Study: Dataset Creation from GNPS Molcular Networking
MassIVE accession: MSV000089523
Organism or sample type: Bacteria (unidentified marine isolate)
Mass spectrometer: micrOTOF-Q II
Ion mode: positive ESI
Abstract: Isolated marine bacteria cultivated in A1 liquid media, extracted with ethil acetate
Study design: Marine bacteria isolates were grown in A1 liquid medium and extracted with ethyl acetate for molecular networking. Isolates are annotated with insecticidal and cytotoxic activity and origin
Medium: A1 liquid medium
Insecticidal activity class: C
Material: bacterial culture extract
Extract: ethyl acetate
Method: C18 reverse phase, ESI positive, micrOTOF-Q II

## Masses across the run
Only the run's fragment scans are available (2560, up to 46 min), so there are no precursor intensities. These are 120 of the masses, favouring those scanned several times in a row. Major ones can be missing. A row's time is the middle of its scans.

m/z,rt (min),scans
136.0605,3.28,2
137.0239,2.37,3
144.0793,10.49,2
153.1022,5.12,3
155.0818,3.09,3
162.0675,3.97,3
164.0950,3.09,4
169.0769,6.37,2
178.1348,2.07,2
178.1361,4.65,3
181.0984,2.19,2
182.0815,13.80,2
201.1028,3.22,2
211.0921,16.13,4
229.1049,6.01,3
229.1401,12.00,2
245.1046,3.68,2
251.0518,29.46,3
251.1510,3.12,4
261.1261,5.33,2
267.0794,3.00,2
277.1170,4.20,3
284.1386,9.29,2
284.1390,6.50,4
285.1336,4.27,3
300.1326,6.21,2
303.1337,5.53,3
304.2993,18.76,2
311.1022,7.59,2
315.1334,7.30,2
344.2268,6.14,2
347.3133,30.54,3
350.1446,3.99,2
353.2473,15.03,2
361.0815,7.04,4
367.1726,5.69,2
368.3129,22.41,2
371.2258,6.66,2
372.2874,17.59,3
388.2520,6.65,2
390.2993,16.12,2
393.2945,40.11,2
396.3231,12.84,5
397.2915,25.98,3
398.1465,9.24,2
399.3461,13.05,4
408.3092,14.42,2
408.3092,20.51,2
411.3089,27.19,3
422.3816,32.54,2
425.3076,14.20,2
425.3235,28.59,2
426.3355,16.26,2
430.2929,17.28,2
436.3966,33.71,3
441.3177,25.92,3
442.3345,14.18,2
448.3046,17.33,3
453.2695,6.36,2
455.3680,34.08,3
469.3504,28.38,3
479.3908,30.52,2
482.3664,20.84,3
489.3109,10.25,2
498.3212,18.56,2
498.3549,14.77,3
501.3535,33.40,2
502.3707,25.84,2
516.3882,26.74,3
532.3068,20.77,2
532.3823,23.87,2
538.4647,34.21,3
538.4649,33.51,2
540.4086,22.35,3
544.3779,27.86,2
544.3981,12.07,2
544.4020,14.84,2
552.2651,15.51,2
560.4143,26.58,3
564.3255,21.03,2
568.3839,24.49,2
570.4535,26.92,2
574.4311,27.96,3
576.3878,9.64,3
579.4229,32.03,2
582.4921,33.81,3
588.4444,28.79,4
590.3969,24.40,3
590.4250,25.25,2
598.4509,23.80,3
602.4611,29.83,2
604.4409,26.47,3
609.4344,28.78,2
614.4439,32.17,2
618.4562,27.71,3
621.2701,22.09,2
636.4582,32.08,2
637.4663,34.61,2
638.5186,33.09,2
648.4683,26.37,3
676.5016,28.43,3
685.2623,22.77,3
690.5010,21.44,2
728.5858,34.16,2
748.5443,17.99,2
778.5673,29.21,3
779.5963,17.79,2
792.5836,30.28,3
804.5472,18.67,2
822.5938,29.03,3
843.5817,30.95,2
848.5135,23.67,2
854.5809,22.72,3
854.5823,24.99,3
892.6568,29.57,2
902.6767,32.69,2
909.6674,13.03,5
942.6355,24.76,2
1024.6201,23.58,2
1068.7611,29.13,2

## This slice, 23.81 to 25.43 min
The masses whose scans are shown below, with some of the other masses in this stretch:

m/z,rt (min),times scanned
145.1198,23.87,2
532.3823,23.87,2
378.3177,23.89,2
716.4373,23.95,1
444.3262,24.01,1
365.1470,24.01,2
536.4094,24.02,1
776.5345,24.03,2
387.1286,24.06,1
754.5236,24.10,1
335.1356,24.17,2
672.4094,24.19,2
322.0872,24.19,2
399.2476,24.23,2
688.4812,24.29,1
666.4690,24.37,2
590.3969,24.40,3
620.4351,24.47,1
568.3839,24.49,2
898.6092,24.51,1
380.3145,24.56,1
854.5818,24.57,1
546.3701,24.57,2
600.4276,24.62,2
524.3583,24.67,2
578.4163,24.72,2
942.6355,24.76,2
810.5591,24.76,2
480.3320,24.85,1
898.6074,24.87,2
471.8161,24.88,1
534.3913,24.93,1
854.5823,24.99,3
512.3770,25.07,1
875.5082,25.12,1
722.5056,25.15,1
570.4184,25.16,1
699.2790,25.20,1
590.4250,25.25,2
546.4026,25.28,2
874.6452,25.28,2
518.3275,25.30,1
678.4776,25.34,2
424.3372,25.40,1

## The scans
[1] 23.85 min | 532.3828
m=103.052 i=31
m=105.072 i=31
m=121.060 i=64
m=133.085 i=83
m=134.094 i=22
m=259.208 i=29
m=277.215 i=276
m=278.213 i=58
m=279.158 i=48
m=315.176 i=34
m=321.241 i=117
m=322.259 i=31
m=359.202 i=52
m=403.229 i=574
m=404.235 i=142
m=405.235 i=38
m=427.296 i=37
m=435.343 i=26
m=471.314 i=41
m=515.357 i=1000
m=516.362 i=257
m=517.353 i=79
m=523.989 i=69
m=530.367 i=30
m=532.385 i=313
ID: Tentatively CC(C)(C)CC(C)(C)c1ccc(OCCOCCOCCOCCOCCOCCOCCO)cc1 (C28H50O8, [M+NH4]+).
Fragment ions:
532.385: C28H54NO8+ (precursor)
515.357: C28H51O8+ (NH3 lost)
403.229: C20H35O8+ (C8H19N lost)
359.202: C18H31O7+ (C10H23NO lost)
279.158: C16H23O4+
278.213: C17H28NO2+
277.215: C18H29O2+
Structure candidates for C28H50O8 [M+NH4]+, most likely first:
62% CC(C)(C)CC(C)(C)c1ccc(OCCOCCOCCOCCOCCOCCOCCO)cc1
3% CCCCCC(C)(C)c1ccc(OCCOCCOCCOCCOCCOCCOCCO)cc1
35% other

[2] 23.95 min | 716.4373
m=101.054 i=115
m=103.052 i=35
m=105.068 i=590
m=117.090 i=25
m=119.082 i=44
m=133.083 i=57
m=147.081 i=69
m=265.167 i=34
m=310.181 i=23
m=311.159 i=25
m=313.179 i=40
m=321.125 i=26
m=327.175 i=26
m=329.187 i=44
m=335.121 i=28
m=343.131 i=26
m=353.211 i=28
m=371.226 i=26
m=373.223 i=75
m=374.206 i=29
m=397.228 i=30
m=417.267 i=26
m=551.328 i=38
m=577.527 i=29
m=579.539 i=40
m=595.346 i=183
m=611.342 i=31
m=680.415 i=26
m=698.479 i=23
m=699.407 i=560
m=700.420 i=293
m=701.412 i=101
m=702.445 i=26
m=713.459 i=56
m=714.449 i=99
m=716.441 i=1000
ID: Precursor loses NH3 to 699.407. Formula candidates: C46H58N3O4+ 0.10.

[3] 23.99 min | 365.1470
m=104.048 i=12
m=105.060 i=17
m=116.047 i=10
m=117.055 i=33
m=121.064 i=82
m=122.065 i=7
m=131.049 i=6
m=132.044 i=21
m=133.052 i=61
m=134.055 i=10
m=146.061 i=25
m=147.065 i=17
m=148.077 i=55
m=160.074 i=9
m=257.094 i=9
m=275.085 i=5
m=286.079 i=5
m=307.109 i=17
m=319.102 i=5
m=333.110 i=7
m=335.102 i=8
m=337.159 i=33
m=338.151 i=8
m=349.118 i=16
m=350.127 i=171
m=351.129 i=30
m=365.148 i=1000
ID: C21H21N2O4+; most likely C21H20N2O4 as [M+H]+. No structure assigned.
Fragment ions:
365.148: C21H21N2O4+ (precursor)
349.118: C20H17N2O4+ (CH4 lost)
335.102: C19H15N2O4+ (C2H6 lost)
307.109: C18H15N2O3+ (C3H6O lost)
257.094: C19H13O+ (C2H8N2O3 lost)
160.074: C10H10NO+
148.077: C9H10NO+
147.065: C6H11O4+
132.044: C8H6NO+
121.064: C8H9O+
117.055: C5H9O3+
116.047: C8H6N+
104.048: C7H6N+

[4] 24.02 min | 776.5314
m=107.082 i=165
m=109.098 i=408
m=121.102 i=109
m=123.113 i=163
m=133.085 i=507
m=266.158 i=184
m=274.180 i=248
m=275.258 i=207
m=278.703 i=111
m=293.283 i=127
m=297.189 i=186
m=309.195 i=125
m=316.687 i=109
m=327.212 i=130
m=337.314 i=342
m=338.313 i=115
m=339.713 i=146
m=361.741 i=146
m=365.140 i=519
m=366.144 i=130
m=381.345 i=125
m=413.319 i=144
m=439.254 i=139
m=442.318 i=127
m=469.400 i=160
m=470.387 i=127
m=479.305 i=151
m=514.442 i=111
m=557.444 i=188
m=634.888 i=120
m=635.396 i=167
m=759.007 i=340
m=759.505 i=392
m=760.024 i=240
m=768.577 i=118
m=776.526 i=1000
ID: Precursor loses NH3 to 759.505. By mass alone: 121.102 C9H13+.

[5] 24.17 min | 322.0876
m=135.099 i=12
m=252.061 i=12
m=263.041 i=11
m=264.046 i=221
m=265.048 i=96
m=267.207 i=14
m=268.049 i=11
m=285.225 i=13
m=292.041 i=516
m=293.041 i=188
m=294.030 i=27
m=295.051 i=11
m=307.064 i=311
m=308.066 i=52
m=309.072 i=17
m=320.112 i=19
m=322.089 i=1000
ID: Formula candidates: C10H16N3O9+ 0.09.

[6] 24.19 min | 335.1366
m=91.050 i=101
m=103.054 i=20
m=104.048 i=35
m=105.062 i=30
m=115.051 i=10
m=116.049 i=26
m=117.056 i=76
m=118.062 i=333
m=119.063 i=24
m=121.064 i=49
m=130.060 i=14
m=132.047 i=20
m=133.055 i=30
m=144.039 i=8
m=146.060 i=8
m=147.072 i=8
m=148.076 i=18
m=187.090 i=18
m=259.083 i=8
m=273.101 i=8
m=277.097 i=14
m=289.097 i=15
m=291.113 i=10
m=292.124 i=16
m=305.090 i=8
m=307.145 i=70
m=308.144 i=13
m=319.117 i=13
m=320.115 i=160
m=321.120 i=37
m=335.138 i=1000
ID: C20H19N2O3+; most likely C20H18N2O3 as [M+H]+. No structure assigned.
Fragment ions:
335.138: C20H19N2O3+ (precursor)
307.145: C19H19N2O2+ (CO lost)
289.097: C18H13N2O2+ (C2H6O lost)
277.097: C17H13N2O2+ (C3H6O lost)
148.076: C9H10NO+ (C11H9NO2 lost)
121.064: C8H9O+
116.049: C8H6N+
104.048: C7H6N+
103.054: C8H7+
91.050: C2H7N2O2+
Structure candidates for C20H18N2O3 [M+H]+, most likely first:
9% COc1ccc(C=c2[nH]c(=O)c(=Cc3ccccc3)nc2OC)cc1
5% COc1ccc(C=c2[nH]c(=O)c(=Cc3ccccc3)n(C)c2=O)cc1
86% other

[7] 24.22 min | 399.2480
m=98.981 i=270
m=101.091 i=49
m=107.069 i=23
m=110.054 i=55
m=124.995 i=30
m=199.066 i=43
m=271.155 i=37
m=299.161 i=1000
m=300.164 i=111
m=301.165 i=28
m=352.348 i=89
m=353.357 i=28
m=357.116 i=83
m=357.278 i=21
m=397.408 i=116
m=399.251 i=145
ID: [M+H]+ of C18H39O7P; probably Tri(butoxyethyl)phosphate, CCCCOCCOP(=O)(OCCOCCCC)OCCOCCCC or a near isomer.
Fragment ions:
399.251: C18H40O7P+ (precursor)
299.161: C12H28O6P+ (C6H12O lost)
Structure candidates for C18H39O7P [M+H]+, most likely first:
41% Tri(butoxyethyl)phosphate, CCCCOCCOP(=O)(OCCOCCCC)OCCOCCCC
5% tris(1-propoxypropyl) phosphate, CCCOC(CC)OP(=O)(OC(CC)OCCC)OC(CC)OCCC
54% other

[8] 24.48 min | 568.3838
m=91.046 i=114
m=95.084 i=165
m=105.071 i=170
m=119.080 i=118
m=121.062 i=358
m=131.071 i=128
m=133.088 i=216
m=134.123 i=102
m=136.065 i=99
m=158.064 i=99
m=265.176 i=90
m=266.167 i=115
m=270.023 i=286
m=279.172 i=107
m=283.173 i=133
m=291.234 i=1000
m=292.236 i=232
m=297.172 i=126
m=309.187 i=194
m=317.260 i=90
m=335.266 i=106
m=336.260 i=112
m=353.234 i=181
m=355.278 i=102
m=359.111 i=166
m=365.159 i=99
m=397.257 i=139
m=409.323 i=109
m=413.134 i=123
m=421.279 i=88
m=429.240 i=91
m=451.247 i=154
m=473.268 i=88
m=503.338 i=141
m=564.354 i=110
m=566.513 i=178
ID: Formula candidates: C31H54NO8+ 0.35.

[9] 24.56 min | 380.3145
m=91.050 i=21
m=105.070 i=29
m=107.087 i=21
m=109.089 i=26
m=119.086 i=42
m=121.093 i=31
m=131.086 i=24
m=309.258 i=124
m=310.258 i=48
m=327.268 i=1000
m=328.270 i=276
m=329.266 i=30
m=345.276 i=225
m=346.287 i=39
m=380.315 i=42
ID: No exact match. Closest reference: ChenoDeoxyCholic acid, CC(CCC(=O)O)C1CCC2C3C(O)CC4CC(O)CCC4(C)C3CCC12C ([M+NH4]+ 410.3265), shifted by -30.0106 (-CH2O). So [M+NH4]+ of C23H38O3. The link is tentative.
Fragment ions:
380.315: C23H42NO3+ (precursor)
345.276: C23H37O2+ (H2O + NH3 lost)
327.268: C23H35O+ (2 H2O + NH3 lost)
309.258: C23H33+
131.086: C10H11+
119.086: C9H11+
107.087: C8H11+
105.070: C8H9+

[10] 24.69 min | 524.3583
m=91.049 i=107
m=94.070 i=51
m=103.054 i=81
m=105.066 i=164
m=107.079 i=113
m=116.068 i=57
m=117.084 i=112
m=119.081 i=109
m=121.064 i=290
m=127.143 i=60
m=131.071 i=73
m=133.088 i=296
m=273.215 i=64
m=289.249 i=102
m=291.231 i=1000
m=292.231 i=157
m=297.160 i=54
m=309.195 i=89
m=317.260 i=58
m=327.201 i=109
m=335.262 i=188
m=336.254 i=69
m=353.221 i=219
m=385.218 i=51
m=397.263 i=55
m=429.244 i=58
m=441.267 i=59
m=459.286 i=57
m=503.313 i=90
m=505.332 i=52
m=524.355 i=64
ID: By mass alone: 116.068 C5H10NO2+, 107.079 C3H11N2O2+.

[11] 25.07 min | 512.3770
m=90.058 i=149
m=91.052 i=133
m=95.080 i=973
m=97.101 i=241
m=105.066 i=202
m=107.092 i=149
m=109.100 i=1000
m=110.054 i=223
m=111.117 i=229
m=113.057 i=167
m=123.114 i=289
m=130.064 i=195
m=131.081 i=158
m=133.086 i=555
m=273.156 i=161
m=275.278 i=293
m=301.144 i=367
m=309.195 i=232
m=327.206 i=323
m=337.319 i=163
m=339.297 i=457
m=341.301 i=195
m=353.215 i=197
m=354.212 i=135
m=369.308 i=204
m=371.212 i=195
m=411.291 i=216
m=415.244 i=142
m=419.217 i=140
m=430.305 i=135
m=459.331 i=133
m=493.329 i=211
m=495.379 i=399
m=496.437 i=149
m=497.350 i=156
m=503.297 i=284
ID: By mass alone: 111.117 C8H15+, 97.101 C7H13+.

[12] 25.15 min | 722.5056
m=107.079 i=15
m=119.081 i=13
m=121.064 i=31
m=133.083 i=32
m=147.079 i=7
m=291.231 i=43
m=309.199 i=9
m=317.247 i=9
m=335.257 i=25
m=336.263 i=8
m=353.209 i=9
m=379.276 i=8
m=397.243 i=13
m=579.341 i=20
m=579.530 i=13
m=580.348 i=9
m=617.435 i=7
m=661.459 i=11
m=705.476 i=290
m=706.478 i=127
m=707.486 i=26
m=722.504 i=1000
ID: Best ion formula, uncertain: C37H72NO12+.
Fragment ions:
722.504: C37H72NO12+ (precursor)
705.476: C37H69O12+ (NH3 lost)
579.341: C28H51O12+ (C9H21N lost)
397.243: C18H37O9+
335.257: C21H35O3+
291.231: C19H31O2+
133.083: C6H13O3+
121.064: C8H9O+

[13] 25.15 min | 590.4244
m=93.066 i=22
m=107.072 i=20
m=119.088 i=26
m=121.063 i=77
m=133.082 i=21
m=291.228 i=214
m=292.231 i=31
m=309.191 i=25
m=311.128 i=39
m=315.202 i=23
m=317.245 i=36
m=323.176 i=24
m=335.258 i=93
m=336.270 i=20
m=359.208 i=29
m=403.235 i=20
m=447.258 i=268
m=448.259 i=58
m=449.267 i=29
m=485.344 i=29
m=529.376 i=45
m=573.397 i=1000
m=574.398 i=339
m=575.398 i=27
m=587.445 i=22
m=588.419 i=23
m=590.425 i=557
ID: Best ion formula, uncertain: C31H60NO9+.
Fragment ions:
573.397: C31H57O9+ (NH3 lost)
529.376: C29H53O8+ (C2H7NO lost)
447.258: C22H39O9+ (C9H21N lost)
291.228: C19H31O2+
121.063: C8H9O+

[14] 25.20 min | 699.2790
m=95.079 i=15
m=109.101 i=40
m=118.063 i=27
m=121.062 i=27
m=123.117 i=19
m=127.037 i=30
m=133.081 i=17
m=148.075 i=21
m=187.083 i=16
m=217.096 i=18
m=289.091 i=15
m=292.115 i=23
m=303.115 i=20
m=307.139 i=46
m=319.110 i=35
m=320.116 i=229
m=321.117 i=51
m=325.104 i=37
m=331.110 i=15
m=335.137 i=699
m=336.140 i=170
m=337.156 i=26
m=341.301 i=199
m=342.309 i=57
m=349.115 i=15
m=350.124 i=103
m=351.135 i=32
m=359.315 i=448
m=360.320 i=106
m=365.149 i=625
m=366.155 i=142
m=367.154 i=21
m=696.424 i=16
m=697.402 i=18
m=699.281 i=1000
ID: Formula candidates: C38H44NaO11+ 0.09.

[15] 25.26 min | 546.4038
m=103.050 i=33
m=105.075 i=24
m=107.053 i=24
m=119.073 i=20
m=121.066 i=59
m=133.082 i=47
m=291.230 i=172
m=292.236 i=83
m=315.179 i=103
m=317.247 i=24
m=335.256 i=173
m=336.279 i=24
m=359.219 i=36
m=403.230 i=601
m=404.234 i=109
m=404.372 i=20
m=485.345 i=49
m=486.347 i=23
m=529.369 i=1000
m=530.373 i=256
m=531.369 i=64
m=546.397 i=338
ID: C29H56NO8+; most likely C29H52O8 as [M+NH4]+. No structure assigned.
Fragment ions:
546.397: C29H56NO8+ (precursor)
529.369: C29H53O8+ (NH3 lost)
485.345: C27H49O7+ (C2H7NO lost)
403.230: C20H35O8+ (C9H21N lost)
315.179: C16H27O6+
291.230: C19H31O2+
121.066: C8H9O+
Structure candidates for C29H52O8 [M+NH4]+, most likely first:
8% CCCCCCC(C)(C)c1ccc(OCCOCCOCCOCCOCCOCCOCCO)cc1
5% CCCCCCCCCc1ccc(OCCOCCOCCOCCOCCOCCOCCO)cc1
87% other

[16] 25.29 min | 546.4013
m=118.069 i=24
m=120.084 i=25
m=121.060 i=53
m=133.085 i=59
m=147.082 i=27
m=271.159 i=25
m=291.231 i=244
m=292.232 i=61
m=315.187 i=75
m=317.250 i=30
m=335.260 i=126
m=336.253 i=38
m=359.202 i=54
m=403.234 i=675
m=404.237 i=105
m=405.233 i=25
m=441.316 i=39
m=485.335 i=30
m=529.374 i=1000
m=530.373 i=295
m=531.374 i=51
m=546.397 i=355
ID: C29H56NO8+; most likely C29H52O8 as [M+NH4]+. No structure assigned.
Fragment ions:
546.397: C29H56NO8+ (precursor)
529.374: C29H53O8+ (NH3 lost)
403.234: C20H35O8+ (C9H21N lost)
359.202: C18H31O7+ (C11H25NO lost)
291.231: C19H31O2+
Structure candidates for C29H52O8 [M+NH4]+, most likely first:
8% CCCCCCC(C)(C)c1ccc(OCCOCCOCCOCCOCCOCCOCCO)cc1
5% CCCCCCCCCc1ccc(OCCOCCOCCOCCOCCOCCOCCO)cc1
87% other

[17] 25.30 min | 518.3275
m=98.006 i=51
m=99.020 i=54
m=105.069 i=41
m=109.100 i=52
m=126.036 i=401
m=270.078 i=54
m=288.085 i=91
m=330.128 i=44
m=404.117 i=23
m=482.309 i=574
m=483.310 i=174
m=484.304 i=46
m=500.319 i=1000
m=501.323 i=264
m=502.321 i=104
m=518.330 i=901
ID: C30H48NO4S+; most likely C30H47NO4S as [M+H]+. No structure assigned.
Fragment ions:
518.330: C30H48NO4S+ (precursor)
500.319: C30H46NO3S+ (H2O lost)
482.309: C30H44NO2S+ (2 H2O lost)
126.036: C6H8NS+
109.100: C8H13+
105.069: C8H9+
98.006: C4H4NS+

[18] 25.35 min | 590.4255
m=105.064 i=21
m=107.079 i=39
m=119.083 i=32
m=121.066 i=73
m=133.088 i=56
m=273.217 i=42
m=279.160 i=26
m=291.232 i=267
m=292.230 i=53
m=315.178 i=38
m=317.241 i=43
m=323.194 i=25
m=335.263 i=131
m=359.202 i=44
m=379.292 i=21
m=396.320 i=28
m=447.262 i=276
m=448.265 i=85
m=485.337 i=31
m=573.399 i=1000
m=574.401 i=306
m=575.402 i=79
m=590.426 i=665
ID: Best ion formula, uncertain: C31H60NO9+.
Fragment ions:
590.426: C31H60NO9+ (precursor)
573.399: C31H57O9+ (NH3 lost)
447.262: C22H39O9+ (C9H21N lost)
359.202: C18H31O7+
291.232: C19H31O2+
273.217: C19H29O+
Structure candidates for C31H56O9 [M+NH4]+, most likely first:
13% CCCCCCCCCc1ccc(OCCOCCOCCOCCOCCOCCOCCOCCO)cc1
7% CCCCCCC(C)(C)c1ccc(OCCOCCOCCOCCOCCOCCOCCOCCO)cc1
80% other

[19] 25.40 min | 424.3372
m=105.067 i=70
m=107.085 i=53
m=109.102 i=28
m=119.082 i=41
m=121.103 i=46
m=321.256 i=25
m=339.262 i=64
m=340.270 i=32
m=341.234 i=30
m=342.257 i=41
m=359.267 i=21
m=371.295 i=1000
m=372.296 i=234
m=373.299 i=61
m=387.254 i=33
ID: Best ion formula, uncertain: C25H46NO4+. A better scan would help confirm this.
Fragment ions:
371.295: C25H39O2+ (2 H2O + NH3 lost)
107.085: C8H11+
Structure candidates for C25H42O4 [M+NH4]+, most likely first:
22% Methyl Deoxycholate, COC(=O)CCC(C)C1CCC2C3CCC4CC(O)CCC4(C)C3CC(O)C12C
5% COC(=O)CCC(C)C1CCC2C3C(O)CC4CC(O)CCC4(C)C3CCC12C
73% other

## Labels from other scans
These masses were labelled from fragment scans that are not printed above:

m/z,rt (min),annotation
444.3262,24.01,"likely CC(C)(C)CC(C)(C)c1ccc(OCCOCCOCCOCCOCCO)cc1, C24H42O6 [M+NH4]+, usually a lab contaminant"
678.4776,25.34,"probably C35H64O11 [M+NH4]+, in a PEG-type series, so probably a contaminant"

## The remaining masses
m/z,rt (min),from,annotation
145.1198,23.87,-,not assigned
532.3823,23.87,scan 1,"tentatively CC(C)(C)CC(C)(C)c1ccc(OCCOCCOCCOCCOCCOCCOCCO)cc1, C28H50O8 [M+NH4]+, usually a lab contaminant"
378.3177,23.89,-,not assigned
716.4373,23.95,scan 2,not assigned
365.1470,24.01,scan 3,probably C21H20N2O4 [M+H]+
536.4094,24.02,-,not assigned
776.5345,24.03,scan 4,not assigned
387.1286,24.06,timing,probably [M+Na]+ of the molecule that gives 365.1470 (C21H20N2O4)
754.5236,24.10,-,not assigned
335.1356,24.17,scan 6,probably C20H18N2O3 [M+H]+
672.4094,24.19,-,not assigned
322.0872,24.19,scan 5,not assigned
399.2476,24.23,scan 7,"likely Tri(butoxyethyl)phosphate or an isomer, C18H39O7P [M+H]+, usually a lab contaminant"
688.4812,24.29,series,"probably an ethoxylated polymer, one of a series with steps of C2H4O"
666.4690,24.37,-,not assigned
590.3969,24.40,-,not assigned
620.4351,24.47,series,"probably an ethoxylated polymer, one of a series with steps of C2H4O"
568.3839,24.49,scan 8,not assigned
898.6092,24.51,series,"probably an ethoxylated polymer, one of a series with steps of C2H4O"
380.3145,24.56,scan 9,probably C23H38O3 [M+NH4]+
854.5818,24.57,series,"probably an ethoxylated polymer, one of a series with steps of C2H4O"
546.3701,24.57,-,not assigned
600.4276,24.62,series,"probably an ethoxylated polymer, one of a series with steps of C2H4O"
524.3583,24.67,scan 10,not assigned
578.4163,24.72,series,"probably an ethoxylated polymer, one of a series with steps of C2H4O"
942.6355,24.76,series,"probably an ethoxylated polymer, one of a series with steps of C2H4O"
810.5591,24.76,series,"probably an ethoxylated polymer, one of a series with steps of C2H4O"
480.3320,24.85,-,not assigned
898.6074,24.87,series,"probably an ethoxylated polymer, one of a series with steps of C2H4O"
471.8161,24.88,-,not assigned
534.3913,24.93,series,"probably an ethoxylated polymer, one of a series with steps of C2H4O"
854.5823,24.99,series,"probably an ethoxylated polymer, one of a series with steps of C2H4O"
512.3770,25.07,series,"probably an ethoxylated polymer, one of a series with steps of C2H4O"
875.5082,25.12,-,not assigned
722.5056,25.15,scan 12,tentatively C37H72NO12+
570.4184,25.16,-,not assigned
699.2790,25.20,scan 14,not assigned
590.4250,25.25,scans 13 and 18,"tentatively C31H60NO9+, in a PEG-type series, so probably a contaminant"
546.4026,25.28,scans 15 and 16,"probably C29H52O8 [M+NH4]+, in a PEG-type series, so probably a contaminant"
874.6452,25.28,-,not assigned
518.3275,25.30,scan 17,probably C30H47NO4S [M+H]+
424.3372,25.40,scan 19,tentatively C25H46NO4+

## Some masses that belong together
- At 24.01 min, 2 masses probably come from one molecule, C21H20N2O4: 365.1470 [M+H]+ and 387.1286 [M+Na]+.